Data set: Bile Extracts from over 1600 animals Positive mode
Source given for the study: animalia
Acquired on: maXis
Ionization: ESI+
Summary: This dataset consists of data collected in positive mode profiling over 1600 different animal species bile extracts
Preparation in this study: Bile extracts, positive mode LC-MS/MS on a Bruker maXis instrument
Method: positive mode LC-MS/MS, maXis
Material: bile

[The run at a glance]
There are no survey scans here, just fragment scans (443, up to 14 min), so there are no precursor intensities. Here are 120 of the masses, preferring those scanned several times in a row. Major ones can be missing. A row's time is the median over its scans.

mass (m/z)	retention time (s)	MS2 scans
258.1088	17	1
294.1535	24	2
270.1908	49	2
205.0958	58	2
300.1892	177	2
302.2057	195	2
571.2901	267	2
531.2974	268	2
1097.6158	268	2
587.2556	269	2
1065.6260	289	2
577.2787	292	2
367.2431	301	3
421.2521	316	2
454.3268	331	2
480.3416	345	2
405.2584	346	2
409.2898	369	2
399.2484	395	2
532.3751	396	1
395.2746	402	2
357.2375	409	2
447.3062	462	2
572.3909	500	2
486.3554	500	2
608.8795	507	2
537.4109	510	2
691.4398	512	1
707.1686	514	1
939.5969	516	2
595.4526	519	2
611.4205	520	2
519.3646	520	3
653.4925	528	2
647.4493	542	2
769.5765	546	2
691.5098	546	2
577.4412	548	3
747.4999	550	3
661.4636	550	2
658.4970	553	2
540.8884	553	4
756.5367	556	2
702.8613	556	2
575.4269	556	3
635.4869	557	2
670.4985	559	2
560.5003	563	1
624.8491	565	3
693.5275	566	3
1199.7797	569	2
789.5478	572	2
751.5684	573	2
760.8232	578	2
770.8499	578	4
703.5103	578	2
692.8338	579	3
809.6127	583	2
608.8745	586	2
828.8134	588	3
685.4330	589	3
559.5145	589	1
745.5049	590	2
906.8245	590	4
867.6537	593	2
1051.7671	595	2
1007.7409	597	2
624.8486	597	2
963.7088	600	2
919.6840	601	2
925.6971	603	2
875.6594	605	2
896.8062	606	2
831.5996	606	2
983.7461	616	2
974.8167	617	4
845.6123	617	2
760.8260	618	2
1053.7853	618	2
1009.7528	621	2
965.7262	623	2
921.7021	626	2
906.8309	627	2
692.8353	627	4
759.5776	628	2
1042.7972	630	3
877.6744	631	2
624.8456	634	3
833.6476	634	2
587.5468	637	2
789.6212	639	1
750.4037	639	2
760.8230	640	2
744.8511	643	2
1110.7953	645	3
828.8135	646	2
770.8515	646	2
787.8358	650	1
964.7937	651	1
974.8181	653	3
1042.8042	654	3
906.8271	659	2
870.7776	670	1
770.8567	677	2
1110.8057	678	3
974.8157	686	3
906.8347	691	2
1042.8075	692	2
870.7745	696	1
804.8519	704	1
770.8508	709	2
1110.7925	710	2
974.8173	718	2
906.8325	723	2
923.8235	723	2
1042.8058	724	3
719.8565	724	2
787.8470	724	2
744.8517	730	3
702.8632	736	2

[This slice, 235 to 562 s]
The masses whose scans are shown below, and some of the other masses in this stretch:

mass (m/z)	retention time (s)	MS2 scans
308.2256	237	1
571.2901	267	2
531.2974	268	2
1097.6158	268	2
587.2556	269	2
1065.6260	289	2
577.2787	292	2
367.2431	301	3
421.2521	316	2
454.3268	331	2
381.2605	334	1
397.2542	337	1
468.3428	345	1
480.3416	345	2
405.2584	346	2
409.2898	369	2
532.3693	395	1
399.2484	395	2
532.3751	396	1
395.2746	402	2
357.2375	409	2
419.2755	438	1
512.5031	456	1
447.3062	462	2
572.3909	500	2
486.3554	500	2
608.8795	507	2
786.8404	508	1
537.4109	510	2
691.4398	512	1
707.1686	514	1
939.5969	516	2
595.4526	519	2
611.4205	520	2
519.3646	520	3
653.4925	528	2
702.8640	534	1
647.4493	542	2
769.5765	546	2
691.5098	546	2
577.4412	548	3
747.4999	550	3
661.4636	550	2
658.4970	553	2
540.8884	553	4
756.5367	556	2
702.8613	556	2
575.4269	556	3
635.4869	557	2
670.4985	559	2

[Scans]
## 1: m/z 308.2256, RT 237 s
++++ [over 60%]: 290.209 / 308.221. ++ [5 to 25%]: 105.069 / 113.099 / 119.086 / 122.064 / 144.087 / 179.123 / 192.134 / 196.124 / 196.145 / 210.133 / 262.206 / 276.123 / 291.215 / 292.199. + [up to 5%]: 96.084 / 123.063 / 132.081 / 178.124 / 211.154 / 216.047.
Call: Fragments with one fitting formula: 132.081 C9H10N+.

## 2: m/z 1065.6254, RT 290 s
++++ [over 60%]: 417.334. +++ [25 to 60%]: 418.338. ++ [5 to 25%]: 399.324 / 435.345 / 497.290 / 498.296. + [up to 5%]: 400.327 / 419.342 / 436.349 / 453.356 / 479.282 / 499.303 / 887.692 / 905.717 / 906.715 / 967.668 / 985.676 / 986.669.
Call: Assigned product ions: 435.345 C27H47O4+, 417.334 C27H45O3+, 399.324 C27H43O2+. Ion formula C54H97O16S2+; adduct and structure open. Confidence 1.00. Likely class: Steroids and steroid derivatives.
Possible structures for C27H48O8S [2M+H]+ (probability):
  5b-Cyprinol sulfate, CC(CCCC(CO)COS(=O)(=O)O)C1CCC2C3C(O)CC4CC(O)CCC4(C)C3CC(O)C12C: 0.24
  CC(CCCC(CO)COS(=O)(=O)O)C1CCC2C3C(O)CC4CC(O)CCC4(C)C3C(O)CC12C: 0.07
  CC(CCCC(C)(O)COS(=O)(=O)O)C1CCC2C3C(O)CC4CC(O)CCC4(C)C3CC(O)C12C: 0.03
  not listed: 0.66

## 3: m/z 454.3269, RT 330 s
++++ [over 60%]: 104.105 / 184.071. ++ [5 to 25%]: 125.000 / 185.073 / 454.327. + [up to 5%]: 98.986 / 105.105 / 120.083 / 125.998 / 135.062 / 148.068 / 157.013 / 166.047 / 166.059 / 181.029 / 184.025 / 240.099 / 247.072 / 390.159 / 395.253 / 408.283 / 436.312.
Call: Assigned ions: 184.071 C5H15NO4P+, 125.000 C2H6O4P+. Ion formula C22H49NO6P+; adduct and structure open. Confidence 0.97. Likely class: Glycerophospholipids.

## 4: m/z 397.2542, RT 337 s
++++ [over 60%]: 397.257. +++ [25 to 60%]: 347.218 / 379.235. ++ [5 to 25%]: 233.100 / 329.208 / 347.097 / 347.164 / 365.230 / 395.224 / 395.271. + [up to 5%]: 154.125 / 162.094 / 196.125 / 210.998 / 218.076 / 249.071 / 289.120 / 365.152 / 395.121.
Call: Precursor loses CH4O to 365.230. Best ion formula, uncertain: C20H38NaO6+. This scan alone may not settle the call.

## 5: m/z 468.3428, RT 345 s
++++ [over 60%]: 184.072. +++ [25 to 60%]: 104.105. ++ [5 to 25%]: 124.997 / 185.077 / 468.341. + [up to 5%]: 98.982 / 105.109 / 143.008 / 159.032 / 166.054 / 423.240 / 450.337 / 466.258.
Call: Ion C23H51NO6P+, likely [M+H]+ of C23H50NO6P; structure open. Confidence 0.90. Likely class: Glycerophospholipids. This scan alone may not settle the call.
Possible structures for C23H50NO6P [M+H]+ (probability):
  PC(O-14:0/O-1:0), CCCCCCCCCCCCCCOCC(COP(=O)([O-])OCC[N+](C)(C)C)OC: 0.08
  not listed: 0.92

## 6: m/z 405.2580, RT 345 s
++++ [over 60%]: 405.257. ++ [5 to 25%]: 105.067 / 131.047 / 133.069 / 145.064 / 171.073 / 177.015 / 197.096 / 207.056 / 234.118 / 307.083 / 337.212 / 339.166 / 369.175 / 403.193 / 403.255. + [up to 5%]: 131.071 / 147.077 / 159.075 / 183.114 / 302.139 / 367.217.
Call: Best ion formula, uncertain: C22H38NaO5+. This ion alone may not settle the call.

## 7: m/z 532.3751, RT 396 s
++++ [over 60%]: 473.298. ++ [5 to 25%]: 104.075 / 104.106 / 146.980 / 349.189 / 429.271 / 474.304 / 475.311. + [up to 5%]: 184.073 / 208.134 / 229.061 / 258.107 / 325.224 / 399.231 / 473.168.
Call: Losses: C3H9N (trimethylamine) to 473.298. Diagnostic: 104.106 choline. Tentative: LPC O-18:0 (C26H56NO6P, [M+Na]+). Class: ether lysophosphatidylcholine.

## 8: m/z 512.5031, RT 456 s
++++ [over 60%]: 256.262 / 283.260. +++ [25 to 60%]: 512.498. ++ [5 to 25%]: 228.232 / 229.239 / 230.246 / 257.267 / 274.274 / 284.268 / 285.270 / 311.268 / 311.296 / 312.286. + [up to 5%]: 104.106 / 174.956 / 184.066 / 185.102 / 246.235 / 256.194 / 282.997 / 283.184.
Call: Assigned product ions: 283.260 C18H35O2+, 256.262 C16H34NO+. Ion formula C32H66NO3+; adduct and structure open. Confidence 0.99.

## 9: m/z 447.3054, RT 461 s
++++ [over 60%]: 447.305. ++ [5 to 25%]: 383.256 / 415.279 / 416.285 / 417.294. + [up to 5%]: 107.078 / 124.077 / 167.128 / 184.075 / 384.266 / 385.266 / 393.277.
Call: Precursor loses CH2O to 417.294, CH4O to 415.279. Fragments with one fitting formula: 124.077 C7H10NO+. Candidate ion formulas, none certain: C22H43N2O7+, score 0.23.

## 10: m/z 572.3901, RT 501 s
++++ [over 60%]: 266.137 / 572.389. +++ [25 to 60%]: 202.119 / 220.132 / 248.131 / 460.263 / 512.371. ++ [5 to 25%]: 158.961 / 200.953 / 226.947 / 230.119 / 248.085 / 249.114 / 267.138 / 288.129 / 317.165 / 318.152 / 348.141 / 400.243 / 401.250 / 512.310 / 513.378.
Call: Precursor loses C2H4O2 to 512.371. Fragments: 460.263 C24H39NNaO6+, 202.119 C11H17NNaO+. Best ion formula, uncertain: C32H55NNaO6+. Confidence 0.51.

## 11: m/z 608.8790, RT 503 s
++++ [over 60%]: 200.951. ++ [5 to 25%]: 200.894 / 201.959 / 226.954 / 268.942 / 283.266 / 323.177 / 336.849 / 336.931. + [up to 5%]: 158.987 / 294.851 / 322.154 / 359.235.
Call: Likely inorganic or metal-containing ion. Confidence 0.80.

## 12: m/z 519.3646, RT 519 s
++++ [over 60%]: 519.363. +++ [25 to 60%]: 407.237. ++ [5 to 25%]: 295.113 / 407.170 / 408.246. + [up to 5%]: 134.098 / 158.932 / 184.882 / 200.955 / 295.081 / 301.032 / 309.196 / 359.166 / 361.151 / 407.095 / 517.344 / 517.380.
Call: Fragment formulas: 407.237 C21H36NaO6+, 295.113 C13H20NaO6+. Ion C29H52NaO6+, likely [M+Na]+ of C29H52O6; structure open. Confidence 0.78.

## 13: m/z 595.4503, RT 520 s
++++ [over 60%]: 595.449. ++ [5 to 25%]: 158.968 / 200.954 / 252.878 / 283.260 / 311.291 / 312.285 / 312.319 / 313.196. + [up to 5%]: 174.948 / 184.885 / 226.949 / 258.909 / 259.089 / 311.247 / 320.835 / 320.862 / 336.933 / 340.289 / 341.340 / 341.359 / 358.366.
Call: Best ion formula, uncertain: C37H64KO3+. This ion alone may not settle the call.

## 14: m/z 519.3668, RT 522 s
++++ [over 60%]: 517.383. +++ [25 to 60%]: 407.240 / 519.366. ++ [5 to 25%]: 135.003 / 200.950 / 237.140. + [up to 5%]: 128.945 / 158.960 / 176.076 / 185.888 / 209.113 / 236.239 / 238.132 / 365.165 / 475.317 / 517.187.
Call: Best ion formula, uncertain: C29H52NaO6+. This scan alone may not settle the call. Much of the strong signal is not assigned to this ion.

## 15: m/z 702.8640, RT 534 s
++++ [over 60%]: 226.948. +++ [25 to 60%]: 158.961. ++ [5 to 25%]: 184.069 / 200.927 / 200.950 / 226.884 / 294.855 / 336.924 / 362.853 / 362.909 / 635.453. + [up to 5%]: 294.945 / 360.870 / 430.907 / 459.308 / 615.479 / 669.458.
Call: Likely salt cluster ion. Confidence 0.62.

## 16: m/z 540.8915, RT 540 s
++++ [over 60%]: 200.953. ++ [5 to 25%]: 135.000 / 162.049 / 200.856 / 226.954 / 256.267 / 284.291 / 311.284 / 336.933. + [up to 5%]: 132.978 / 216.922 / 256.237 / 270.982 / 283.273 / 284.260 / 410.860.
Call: Likely inorganic or metal-containing ion. Confidence 0.80.

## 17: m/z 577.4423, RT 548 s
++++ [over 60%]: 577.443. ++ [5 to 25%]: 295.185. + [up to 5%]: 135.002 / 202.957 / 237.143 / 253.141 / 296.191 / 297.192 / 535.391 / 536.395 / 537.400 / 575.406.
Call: Best ion formula, uncertain: C35H61O6+. This scan alone may not settle the call.

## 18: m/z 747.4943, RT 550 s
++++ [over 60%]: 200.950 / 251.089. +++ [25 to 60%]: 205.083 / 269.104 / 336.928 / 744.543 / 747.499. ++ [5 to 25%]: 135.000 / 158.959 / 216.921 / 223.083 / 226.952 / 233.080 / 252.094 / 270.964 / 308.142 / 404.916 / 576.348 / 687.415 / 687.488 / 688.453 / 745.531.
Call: Best ion formula, uncertain: C43H71O10+. This scan alone may not settle the call. Much of the strong signal is not assigned to this ion.

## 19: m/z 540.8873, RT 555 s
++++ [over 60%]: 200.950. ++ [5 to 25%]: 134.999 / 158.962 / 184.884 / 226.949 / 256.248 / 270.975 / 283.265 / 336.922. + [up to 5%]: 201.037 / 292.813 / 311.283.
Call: Likely inorganic or metal-containing ion. Confidence 0.80.

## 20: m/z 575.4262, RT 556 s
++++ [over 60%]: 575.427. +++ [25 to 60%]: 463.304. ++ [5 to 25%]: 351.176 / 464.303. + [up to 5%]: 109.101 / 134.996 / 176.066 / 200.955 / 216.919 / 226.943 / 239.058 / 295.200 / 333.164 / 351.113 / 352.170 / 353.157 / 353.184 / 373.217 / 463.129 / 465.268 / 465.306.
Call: Best ion formula, uncertain: C33H60NaO6+. This scan alone may not settle the call. Confidence 0.69.
Possible structures for C33H60O6 [M+Na]+ (probability):
  tris(2-ethylhexyl) cyclohexane-1,2,4-tricarboxylate, CCCCC(CC)COC(=O)C1CCC(C(=O)OCC(CC)CCCC)C(C(=O)OCC(CC)CCCC)C1: 0.09
  tris(2-ethylhexyl) cyclohexane-1,3,5-tricarboxylate, CCCCC(CC)COC(=O)C1CC(C(=O)OCC(CC)CCCC)CC(C(=O)OCC(CC)CCCC)C1: 0.04
  tris(6-methylheptyl) cyclohexane-1,2,4-tricarboxylate, CC(C)CCCCCOC(=O)C1CCC(C(=O)OCCCCCC(C)C)C(C(=O)OCCCCCC(C)C)C1: 0.04
  tris(6-methylheptyl) cyclohexane-1,3,5-tricarboxylate, CC(C)CCCCCOC(=O)C1CC(C(=O)OCCCCCC(C)C)CC(C(=O)OCCCCCC(C)C)C1: 0.03
  tris(2-ethylhexyl) cyclohexane-1,2,3-tricarboxylate, CCCCC(CC)COC(=O)C1CCCC(C(=O)OCC(CC)CCCC)C1C(=O)OCC(CC)CCCC: 0.03
  not listed: 0.77

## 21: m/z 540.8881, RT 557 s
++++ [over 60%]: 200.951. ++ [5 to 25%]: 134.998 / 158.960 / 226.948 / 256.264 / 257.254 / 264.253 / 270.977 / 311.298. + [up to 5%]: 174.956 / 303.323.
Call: Likely inorganic or metal-containing ion. Confidence 0.80.

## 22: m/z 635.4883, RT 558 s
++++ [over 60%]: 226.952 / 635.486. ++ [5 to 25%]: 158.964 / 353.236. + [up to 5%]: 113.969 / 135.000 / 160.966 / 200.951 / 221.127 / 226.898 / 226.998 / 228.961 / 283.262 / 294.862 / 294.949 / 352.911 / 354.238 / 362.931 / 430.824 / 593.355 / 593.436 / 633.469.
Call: Best ion formula, uncertain: C36H68NaO7+. This scan alone may not settle the call.

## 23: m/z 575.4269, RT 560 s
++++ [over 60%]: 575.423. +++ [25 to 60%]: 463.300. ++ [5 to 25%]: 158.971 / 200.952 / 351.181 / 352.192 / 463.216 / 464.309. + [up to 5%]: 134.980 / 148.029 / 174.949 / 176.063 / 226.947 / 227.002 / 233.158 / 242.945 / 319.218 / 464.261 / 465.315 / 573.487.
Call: Best ion formula, uncertain: C33H60NaO6+. This scan alone may not settle the call.

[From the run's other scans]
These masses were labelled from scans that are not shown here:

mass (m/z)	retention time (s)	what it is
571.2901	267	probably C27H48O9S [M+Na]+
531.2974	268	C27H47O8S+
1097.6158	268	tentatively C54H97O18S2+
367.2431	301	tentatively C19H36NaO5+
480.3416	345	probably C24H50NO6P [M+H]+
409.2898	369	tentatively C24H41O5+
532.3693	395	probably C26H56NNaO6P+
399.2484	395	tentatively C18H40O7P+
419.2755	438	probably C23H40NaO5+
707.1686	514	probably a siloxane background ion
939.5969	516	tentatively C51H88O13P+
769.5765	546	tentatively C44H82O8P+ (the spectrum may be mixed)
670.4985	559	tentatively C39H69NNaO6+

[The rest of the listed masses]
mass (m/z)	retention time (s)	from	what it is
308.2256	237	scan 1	not assigned
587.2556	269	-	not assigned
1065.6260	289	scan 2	C54H97O16S2+
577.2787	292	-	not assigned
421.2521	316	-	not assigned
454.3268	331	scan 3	C22H49NO6P+
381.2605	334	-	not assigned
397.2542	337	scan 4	tentatively C20H38NaO6+
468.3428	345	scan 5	probably C23H50NO6P [M+H]+
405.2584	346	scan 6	tentatively C22H38NaO5+
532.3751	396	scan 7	tentatively LPC O-18:0 or an isomer, C26H56NO6P [M+Na]+
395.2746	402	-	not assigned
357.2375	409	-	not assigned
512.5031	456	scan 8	C32H66NO3+
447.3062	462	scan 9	not assigned
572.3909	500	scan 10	tentatively C32H55NNaO6+
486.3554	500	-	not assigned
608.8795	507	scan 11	probably an inorganic or metal-containing ion
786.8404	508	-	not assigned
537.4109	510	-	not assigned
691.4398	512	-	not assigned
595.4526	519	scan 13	tentatively C37H64KO3+
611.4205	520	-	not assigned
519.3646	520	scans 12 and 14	probably C29H52O6 [M+Na]+
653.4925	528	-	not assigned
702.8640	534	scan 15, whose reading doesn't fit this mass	not assigned
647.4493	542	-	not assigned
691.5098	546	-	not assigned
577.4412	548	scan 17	tentatively C35H61O6+
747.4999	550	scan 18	tentatively C43H71O10+ (the spectrum may be mixed)
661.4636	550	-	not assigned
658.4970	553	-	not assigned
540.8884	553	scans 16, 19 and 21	probably an inorganic or metal-containing ion
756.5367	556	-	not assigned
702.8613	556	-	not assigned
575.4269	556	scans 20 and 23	tentatively C33H60NaO6+
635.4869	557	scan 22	tentatively C36H68NaO7+